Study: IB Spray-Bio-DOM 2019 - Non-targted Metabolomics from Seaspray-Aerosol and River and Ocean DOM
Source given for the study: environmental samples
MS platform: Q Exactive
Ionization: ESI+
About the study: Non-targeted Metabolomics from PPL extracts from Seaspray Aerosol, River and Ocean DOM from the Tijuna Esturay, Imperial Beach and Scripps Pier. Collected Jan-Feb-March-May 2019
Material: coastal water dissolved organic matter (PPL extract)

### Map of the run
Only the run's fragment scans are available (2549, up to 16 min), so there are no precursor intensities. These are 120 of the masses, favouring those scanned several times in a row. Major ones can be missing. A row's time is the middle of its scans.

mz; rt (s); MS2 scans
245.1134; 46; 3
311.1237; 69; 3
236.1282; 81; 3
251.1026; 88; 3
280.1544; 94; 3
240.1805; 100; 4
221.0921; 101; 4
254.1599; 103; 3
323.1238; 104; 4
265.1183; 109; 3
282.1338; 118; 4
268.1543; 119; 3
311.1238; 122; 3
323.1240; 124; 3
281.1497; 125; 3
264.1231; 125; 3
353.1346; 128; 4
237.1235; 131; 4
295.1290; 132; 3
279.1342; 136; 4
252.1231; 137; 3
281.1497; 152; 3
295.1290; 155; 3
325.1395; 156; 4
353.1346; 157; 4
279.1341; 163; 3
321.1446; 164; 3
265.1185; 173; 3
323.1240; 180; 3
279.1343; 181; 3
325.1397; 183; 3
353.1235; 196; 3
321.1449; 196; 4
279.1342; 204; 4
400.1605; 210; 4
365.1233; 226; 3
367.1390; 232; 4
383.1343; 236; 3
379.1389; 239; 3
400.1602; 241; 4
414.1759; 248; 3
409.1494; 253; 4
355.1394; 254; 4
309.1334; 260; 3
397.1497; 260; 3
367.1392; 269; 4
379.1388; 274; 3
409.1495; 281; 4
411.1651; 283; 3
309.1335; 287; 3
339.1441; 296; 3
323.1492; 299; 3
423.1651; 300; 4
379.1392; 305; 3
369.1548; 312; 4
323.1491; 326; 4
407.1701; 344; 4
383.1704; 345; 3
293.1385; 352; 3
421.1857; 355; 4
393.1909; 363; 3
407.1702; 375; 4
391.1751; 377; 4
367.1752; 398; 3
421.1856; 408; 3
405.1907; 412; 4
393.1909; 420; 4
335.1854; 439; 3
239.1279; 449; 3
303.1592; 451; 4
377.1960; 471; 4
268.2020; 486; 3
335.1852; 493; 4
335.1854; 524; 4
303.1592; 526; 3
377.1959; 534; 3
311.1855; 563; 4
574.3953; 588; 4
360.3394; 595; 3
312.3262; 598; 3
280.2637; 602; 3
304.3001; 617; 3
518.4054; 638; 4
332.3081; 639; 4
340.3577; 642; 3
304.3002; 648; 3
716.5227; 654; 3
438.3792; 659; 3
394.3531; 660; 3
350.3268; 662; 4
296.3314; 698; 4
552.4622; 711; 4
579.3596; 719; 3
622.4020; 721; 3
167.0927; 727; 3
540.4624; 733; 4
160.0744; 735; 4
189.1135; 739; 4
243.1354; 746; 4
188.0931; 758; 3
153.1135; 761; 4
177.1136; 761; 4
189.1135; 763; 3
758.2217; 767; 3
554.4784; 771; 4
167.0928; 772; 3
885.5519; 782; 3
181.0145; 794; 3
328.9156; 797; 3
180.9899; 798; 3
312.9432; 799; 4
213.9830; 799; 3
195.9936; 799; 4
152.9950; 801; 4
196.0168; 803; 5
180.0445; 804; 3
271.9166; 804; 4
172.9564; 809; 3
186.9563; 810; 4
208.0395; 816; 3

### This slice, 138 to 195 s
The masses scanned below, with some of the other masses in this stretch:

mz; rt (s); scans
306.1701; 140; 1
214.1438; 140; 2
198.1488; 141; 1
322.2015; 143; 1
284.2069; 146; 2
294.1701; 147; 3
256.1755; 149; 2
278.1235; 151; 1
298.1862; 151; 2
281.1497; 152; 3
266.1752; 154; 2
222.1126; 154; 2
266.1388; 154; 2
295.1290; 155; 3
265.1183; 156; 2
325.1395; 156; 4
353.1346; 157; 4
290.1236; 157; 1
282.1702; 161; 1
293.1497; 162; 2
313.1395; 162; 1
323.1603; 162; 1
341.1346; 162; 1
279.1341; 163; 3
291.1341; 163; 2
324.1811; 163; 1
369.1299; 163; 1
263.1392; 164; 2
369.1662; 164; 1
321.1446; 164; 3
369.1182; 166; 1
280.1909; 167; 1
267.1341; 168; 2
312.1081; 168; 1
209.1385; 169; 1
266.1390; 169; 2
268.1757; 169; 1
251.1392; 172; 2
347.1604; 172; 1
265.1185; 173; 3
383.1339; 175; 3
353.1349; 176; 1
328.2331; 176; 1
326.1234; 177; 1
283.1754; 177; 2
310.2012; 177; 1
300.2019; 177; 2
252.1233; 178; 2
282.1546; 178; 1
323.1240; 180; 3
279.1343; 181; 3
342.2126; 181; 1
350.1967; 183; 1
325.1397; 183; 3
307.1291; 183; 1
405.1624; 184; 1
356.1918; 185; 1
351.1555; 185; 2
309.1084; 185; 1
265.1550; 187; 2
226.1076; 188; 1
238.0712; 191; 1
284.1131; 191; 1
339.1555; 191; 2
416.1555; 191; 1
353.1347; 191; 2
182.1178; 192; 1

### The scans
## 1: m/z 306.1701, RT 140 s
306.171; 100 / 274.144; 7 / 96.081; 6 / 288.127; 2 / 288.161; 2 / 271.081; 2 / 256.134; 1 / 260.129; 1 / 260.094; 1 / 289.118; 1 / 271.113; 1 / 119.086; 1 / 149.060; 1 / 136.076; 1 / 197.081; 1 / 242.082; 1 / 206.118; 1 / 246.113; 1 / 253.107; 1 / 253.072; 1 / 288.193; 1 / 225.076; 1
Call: Mass differences fit CH4O to 274.144, C2H6O to 260.129. Likely formula C17H23NO4 ([M+H]+, ion C17H24NO4+).

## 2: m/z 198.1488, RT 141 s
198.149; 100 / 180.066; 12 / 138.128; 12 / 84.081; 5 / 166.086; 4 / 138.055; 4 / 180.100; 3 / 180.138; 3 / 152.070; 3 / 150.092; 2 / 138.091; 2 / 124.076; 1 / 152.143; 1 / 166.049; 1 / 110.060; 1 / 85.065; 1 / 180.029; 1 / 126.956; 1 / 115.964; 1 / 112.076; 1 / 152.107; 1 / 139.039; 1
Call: Mass differences fit H2O to 180.138, CH2O2 to 152.143, C2H4O2 to 138.128. The ion is C11H20NO2+.

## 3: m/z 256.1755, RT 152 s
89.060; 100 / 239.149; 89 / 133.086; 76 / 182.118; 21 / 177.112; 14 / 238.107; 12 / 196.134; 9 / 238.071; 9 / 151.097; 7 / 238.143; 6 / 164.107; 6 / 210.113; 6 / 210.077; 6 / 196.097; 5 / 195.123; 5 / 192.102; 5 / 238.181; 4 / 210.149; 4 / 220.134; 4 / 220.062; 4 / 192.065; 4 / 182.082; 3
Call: Mass differences fit NH3 to 239.149. [M+NH4]+ of C10H22O6, probably pentaethylene glycol, OCCOCCOCCOCCOCCO. Likely class: Organooxygen compounds.
Structure candidates for C10H22O6 [M+NH4]+, most likely first: pentaethylene glycol, OCCOCCOCCOCCOCCO, p=0.88; none of these, p=0.12

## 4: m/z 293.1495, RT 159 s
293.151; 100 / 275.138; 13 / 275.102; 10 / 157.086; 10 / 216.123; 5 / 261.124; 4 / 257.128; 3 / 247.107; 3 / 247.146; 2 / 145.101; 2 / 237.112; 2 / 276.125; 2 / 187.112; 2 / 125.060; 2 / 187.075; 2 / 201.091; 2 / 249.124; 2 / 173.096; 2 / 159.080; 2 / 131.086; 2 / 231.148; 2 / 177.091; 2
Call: Mass differences fit H2O to 275.138, CH4O to 261.124, 2 H2O to 257.128, C2H6O to 247.107. Likely formula C15H20N2O4 ([M+H]+, ion C15H21N2O4+).

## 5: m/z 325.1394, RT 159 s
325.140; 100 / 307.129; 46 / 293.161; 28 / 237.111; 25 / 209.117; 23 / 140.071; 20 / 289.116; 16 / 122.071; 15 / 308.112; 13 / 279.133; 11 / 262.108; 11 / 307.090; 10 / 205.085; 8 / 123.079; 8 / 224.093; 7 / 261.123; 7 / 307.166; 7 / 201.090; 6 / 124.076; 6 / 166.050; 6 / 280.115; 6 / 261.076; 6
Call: Mass differences fit H2O to 307.129, CH2O2 to 279.133, CH2O2 + H2O to 261.123. Assigned product ions: 307.129 C15H19N2O5+, 209.117 C12H17O3+, 140.071 C7H10NO2+. Likely formula C15H20N2O6 ([M+H]+, ion C15H21N2O6+).

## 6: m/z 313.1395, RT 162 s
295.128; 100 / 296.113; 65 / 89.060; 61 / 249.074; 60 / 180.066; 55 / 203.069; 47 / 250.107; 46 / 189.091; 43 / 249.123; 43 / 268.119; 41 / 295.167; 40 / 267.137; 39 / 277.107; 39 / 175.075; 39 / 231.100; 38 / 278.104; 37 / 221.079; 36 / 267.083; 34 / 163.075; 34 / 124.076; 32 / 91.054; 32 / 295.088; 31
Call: Mass differences fit NH3 to 296.113, H2O to 295.128, CH3NO to 268.119, CH2O2 + H2O to 249.123. The ion is C14H21N2O6+.

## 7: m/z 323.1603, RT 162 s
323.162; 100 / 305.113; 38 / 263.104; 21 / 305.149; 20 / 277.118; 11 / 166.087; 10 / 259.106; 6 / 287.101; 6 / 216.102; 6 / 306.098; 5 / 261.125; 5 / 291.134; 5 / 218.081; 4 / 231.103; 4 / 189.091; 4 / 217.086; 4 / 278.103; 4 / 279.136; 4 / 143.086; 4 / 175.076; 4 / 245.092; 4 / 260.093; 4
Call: Mass differences fit H2O to 305.149, CH4O to 291.134, C2H7N to 278.103, C2H6O to 277.118. Ion formula probably C16H23N2O5+. This spectrum alone may not be enough to confirm it.

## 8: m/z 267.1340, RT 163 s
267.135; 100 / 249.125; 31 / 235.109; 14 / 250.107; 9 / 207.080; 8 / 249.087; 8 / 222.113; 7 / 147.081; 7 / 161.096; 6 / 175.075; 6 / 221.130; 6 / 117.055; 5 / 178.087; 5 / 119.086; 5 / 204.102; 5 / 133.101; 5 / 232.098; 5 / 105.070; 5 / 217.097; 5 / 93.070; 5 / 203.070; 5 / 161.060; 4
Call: Mass differences fit NH3 to 250.107, CH4O to 235.109, CH3NO to 222.113, CH2O2 to 221.130. Assigned ions: 250.107 C13H16NO4+, 235.109 C12H15N2O3+, 222.113 C12H16NO3+. The ion is C13H19N2O4+.

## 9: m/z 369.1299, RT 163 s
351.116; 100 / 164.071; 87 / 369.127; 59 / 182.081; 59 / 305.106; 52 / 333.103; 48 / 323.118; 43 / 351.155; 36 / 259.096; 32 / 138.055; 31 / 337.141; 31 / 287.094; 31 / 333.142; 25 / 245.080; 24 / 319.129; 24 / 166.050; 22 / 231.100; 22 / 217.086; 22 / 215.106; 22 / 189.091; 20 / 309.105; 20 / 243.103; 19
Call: Mass differences fit C8H13NO5 to 166.050. Small ions: 166.050 C8H8NO3+, 138.055 C7H8NO2+.

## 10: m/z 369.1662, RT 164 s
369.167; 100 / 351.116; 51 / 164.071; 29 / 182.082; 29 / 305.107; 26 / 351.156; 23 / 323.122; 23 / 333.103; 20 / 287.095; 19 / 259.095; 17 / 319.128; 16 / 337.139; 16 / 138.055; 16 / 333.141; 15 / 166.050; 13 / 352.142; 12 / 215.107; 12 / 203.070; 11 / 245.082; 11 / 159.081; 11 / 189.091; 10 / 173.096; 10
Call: Mass differences fit H2O to 351.156, CH4O to 337.139. Ion formula probably C17H25N2O7+. This ion alone may not settle the call.

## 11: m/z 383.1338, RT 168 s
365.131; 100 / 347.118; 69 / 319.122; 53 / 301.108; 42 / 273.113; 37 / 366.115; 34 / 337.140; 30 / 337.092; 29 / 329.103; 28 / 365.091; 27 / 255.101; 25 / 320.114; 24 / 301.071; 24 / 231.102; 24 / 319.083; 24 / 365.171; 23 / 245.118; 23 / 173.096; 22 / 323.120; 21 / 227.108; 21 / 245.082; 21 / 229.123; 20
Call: Mass differences fit C2H6O to 337.092, 3 H2O to 329.103.

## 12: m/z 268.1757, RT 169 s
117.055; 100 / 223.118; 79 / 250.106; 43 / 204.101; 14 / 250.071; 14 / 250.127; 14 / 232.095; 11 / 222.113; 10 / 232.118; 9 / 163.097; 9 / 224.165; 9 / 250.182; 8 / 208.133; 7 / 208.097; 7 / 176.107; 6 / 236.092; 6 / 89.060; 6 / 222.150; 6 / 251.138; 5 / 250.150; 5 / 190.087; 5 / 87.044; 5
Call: Mass differences fit C2H7N to 223.118. Likely formula C11H22O6 ([M+NH4]+, ion C11H26NO6+). This scan alone may not settle the call.

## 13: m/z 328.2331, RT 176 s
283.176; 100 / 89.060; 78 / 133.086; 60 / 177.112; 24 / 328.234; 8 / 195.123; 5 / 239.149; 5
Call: Mass differences fit C2H7N to 283.176. Peaks explained: 283.176 C12H27O7+, 89.060 C4H9O2+. [M+NH4]+ of C14H30O7; best candidate, uncertain: CCOCCOCCOCCOCCOCCOCCO.
Structure candidates for C14H30O7 [M+NH4]+, most likely first: CCOCCOCCOCCOCCOCCOCCO, p=0.63; none of these, p=0.37

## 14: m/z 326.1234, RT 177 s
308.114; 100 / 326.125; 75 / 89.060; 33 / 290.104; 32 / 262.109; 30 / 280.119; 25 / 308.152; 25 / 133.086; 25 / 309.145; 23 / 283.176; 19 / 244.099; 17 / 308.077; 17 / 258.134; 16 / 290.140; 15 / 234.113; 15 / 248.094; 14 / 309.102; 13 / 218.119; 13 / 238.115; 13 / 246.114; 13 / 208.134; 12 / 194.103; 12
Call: Mass differences fit H2O to 308.114, CH2O2 + H2O to 262.109. Likely formula C15H19NO7 ([M+H]+, ion C15H20NO7+).

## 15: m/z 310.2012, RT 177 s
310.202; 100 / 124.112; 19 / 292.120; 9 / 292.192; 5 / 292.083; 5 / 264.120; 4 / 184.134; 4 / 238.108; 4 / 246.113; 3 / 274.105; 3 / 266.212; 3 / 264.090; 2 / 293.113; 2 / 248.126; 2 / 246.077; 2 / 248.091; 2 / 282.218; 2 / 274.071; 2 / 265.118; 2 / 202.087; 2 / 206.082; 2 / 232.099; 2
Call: Mass differences fit H2O to 292.192, CO2 to 266.212. Small ions: 124.112 C8H14N+.

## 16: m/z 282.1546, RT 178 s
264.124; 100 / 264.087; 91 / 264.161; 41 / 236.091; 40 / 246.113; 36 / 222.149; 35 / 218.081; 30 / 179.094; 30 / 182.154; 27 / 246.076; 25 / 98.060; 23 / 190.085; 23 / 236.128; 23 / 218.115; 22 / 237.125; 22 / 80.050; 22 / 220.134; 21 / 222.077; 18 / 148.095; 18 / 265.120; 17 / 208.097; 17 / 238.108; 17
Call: Ion formula probably C11H24NO7+. This scan alone may not settle the call.

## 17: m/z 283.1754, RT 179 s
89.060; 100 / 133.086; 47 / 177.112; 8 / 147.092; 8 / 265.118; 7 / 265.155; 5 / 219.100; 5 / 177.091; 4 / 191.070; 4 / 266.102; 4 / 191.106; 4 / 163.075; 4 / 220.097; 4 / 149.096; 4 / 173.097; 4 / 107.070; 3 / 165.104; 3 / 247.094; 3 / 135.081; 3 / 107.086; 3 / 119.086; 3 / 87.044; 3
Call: Small ions: 133.086 C6H13O3+, 89.060 C4H9O2+. Commonly read as 133.086 (polyethylene glycol unit), 89.060 (polyethylene glycol unit), though other structures fit. Ranked ion formulas (unconfirmed): C12H27O7+ 0.56. The first would be C12H26O7 as [M+H]+. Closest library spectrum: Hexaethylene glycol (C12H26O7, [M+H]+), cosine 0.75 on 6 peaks; too weak to name it.

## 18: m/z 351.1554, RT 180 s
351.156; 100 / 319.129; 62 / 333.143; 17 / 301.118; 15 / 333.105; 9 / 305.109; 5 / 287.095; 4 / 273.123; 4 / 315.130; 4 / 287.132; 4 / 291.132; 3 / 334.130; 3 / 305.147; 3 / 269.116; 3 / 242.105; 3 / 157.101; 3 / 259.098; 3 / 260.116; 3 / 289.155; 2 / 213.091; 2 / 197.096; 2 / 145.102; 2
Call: Mass differences fit CH4O to 319.129. Ion formula probably C17H23N2O6+.

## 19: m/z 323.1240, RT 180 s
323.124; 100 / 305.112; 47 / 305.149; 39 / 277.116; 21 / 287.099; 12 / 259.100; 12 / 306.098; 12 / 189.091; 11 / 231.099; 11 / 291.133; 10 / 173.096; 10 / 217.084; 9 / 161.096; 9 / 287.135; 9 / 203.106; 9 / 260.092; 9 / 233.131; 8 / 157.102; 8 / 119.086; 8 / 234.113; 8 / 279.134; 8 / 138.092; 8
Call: Mass differences fit NH3 to 306.098, CO2 to 279.134. Likely formula C15H18N2O6 ([M+H]+, ion C15H19N2O6+).

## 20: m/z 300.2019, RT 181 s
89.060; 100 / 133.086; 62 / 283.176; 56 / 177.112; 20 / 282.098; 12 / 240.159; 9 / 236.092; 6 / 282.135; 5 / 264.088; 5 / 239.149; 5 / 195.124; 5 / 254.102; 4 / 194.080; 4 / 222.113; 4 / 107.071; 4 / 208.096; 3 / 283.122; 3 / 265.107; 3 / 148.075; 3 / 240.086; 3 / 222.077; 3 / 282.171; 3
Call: Mass differences fit NH3 to 283.176. [M+NH4]+ of C12H26O7, probably Hexaethylene glycol, OCCOCCOCCOCCOCCOCCO.
Structure candidates for C12H26O7 [M+NH4]+, most likely first: Hexaethylene glycol, OCCOCCOCCOCCOCCOCCO, p=0.76; none of these, p=0.24

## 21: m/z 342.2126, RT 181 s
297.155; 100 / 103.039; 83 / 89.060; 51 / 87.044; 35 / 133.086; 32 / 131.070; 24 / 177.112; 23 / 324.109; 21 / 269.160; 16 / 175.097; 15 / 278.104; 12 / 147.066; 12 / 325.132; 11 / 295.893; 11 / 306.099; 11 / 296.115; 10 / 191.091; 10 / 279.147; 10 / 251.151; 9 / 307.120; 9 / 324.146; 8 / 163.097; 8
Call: Mass differences fit C2H7N to 297.155. Fragment formulas: 297.155 C12H25O8+, 103.039 C4H7O3+. [M+NH4]+ of C14H28O8; a weak lead is CCOC(=O)COCCOCCOCCOCCOCCO or something close to it.
Structure candidates for C14H28O8 [M+NH4]+, most likely first: CCOC(=O)COCCOCCOCCOCCOCCO, p=0.42; none of these, p=0.58

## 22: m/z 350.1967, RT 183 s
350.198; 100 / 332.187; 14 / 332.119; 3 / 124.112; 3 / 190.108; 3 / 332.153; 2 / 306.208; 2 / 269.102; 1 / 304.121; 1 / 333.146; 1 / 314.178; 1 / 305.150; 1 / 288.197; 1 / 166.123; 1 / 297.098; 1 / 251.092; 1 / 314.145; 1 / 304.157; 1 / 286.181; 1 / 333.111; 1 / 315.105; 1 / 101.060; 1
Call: Mass differences fit H2O to 332.187, CO2 to 306.208. Ion formula probably C19H28NO5+. This scan alone may not settle the call.

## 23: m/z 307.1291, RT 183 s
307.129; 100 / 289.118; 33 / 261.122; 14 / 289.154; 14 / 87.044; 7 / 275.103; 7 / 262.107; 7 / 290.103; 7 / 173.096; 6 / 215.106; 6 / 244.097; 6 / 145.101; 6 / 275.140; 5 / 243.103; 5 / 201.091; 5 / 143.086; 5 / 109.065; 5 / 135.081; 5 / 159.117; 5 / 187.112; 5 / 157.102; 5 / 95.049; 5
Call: Mass differences fit NH3 to 290.103, H2O to 289.118, CH4O to 275.103, CH3NO to 262.107. Ion formula probably C15H19N2O5+.

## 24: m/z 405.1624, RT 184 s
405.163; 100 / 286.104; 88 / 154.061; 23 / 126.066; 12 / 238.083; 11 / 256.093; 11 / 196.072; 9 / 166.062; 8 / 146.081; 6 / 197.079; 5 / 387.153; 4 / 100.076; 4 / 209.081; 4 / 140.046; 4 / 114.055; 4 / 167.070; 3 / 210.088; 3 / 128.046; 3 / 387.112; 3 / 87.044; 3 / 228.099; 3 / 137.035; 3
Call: Small ions: 154.061 C6H8N3O2+, 146.081 C6H12NO3+, 126.066 C5H8N3O+. Ranked ion formulas (unconfirmed): C15H25N4O9+ 0.32.

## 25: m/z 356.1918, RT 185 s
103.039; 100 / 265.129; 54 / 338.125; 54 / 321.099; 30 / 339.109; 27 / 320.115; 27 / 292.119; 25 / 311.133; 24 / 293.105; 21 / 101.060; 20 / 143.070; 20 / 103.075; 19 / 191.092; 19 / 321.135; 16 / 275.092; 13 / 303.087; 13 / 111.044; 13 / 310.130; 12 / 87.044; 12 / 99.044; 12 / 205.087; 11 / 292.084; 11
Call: Mass differences fit C2H7N to 311.133, C3H9NO2 to 265.129. Likely formula C14H26O9 ([M+NH4]+, ion C14H30NO9+). This scan alone may not settle the call.
Structure candidates for C14H26O9 [M+NH4]+, most likely first: CCOC(=O)COCCOCCOCCOCCOCC(=O)O, p=0.15; none of these, p=0.85

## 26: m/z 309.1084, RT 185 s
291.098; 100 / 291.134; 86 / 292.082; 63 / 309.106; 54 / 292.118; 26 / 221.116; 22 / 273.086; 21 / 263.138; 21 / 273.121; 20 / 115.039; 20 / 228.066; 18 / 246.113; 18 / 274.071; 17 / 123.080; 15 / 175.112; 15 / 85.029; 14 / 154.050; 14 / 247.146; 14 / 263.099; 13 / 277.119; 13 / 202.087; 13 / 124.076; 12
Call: Mass differences fit NH3 to 292.082, H2O to 291.098, H2O + NH3 to 274.071, 2 H2O to 273.086. Fragments: 292.082 C14H14NO6+, 291.098 C14H15N2O5+, 274.071 C14H12NO5+, 273.086 C14H13N2O4+, 228.066 C13H10NO3+, 115.039 C5H7O3+. Ion formula probably C14H17N2O6+.

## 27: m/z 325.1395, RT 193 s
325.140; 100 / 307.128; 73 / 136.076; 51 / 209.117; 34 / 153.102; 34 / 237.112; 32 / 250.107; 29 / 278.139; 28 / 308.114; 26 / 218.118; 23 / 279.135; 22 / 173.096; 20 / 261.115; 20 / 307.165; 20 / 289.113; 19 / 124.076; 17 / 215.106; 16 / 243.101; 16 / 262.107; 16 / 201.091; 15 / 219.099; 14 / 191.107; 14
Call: Mass differences fit NH3 to 308.114, CH2O2 to 279.135, C2H5NO2 to 250.107. The ion is C15H21N2O6+.

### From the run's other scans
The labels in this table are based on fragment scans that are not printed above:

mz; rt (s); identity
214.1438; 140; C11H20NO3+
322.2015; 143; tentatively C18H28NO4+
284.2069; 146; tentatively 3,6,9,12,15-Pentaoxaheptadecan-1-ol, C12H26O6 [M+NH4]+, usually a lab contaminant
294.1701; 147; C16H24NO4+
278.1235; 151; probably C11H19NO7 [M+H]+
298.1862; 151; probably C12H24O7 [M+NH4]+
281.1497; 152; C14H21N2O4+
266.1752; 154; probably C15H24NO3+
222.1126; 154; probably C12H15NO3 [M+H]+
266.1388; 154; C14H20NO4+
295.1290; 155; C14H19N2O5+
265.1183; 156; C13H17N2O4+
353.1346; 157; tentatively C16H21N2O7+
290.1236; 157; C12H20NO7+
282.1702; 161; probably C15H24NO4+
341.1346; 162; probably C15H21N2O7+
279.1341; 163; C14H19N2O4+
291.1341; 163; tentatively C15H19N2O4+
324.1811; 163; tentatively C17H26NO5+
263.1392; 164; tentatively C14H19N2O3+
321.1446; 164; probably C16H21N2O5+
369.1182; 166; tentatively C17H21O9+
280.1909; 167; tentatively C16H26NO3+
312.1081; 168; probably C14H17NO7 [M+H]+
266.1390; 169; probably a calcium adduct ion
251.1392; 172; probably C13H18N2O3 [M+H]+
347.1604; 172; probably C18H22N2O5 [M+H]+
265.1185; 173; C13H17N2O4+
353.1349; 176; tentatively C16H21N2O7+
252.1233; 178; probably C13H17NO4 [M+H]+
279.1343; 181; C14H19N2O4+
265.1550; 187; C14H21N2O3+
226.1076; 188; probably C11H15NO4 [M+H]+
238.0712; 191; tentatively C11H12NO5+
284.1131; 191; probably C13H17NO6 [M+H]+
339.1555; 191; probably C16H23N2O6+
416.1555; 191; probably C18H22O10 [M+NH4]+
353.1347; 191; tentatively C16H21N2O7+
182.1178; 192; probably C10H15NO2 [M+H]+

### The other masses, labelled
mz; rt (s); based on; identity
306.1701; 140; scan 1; probably C17H23NO4 [M+H]+
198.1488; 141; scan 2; probably C11H20NO2+
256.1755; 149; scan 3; likely pentaethylene glycol, C10H22O6 [M+NH4]+, usually a lab contaminant
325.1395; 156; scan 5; probably C15H20N2O6 [M+H]+
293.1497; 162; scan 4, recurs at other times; probably C15H20N2O4 [M+H]+ (perhaps background, or a peak's tail)
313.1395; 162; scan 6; C14H21N2O6+
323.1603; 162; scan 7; tentatively C16H23N2O5+
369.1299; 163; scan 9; no label
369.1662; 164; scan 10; tentatively C17H25N2O7+
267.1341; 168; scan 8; C13H19N2O4+
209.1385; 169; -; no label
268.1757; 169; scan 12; probably C11H22O6 [M+NH4]+
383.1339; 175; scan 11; no label
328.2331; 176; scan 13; tentatively CCOCCOCCOCCOCCOCCOCCO, C14H30O7 [M+NH4]+, usually a lab contaminant
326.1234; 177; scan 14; probably C15H19NO7 [M+H]+
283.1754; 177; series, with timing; probably [M+H]+ of the molecule that gives 300.2019 (likely Hexaethylene glycol), usually a lab contaminant
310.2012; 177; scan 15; no label
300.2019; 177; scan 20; likely Hexaethylene glycol, C12H26O7 [M+NH4]+, usually a lab contaminant
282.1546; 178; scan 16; tentatively C11H24NO7+
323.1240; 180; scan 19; probably C15H18N2O6 [M+H]+
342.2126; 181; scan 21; tentatively CCOC(=O)COCCOCCOCCOCCOCCO or an isomer, C14H28O8 [M+NH4]+, usually a lab contaminant
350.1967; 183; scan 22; tentatively C19H28NO5+
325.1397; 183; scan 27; C15H21N2O6+
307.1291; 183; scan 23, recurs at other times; tentatively C15H19N2O5+ (perhaps background, or a peak's tail)
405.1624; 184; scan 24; no label
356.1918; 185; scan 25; probably C14H26O9 [M+NH4]+
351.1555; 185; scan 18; tentatively C17H23N2O6+
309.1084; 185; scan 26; tentatively C14H17N2O6+

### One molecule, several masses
- At 177 s, 2 masses probably come from one molecule, likely Hexaethylene glycol (C12H26O7), usually a lab contaminant: 300.2019 [M+NH4]+ and 283.1754 [M+H]+.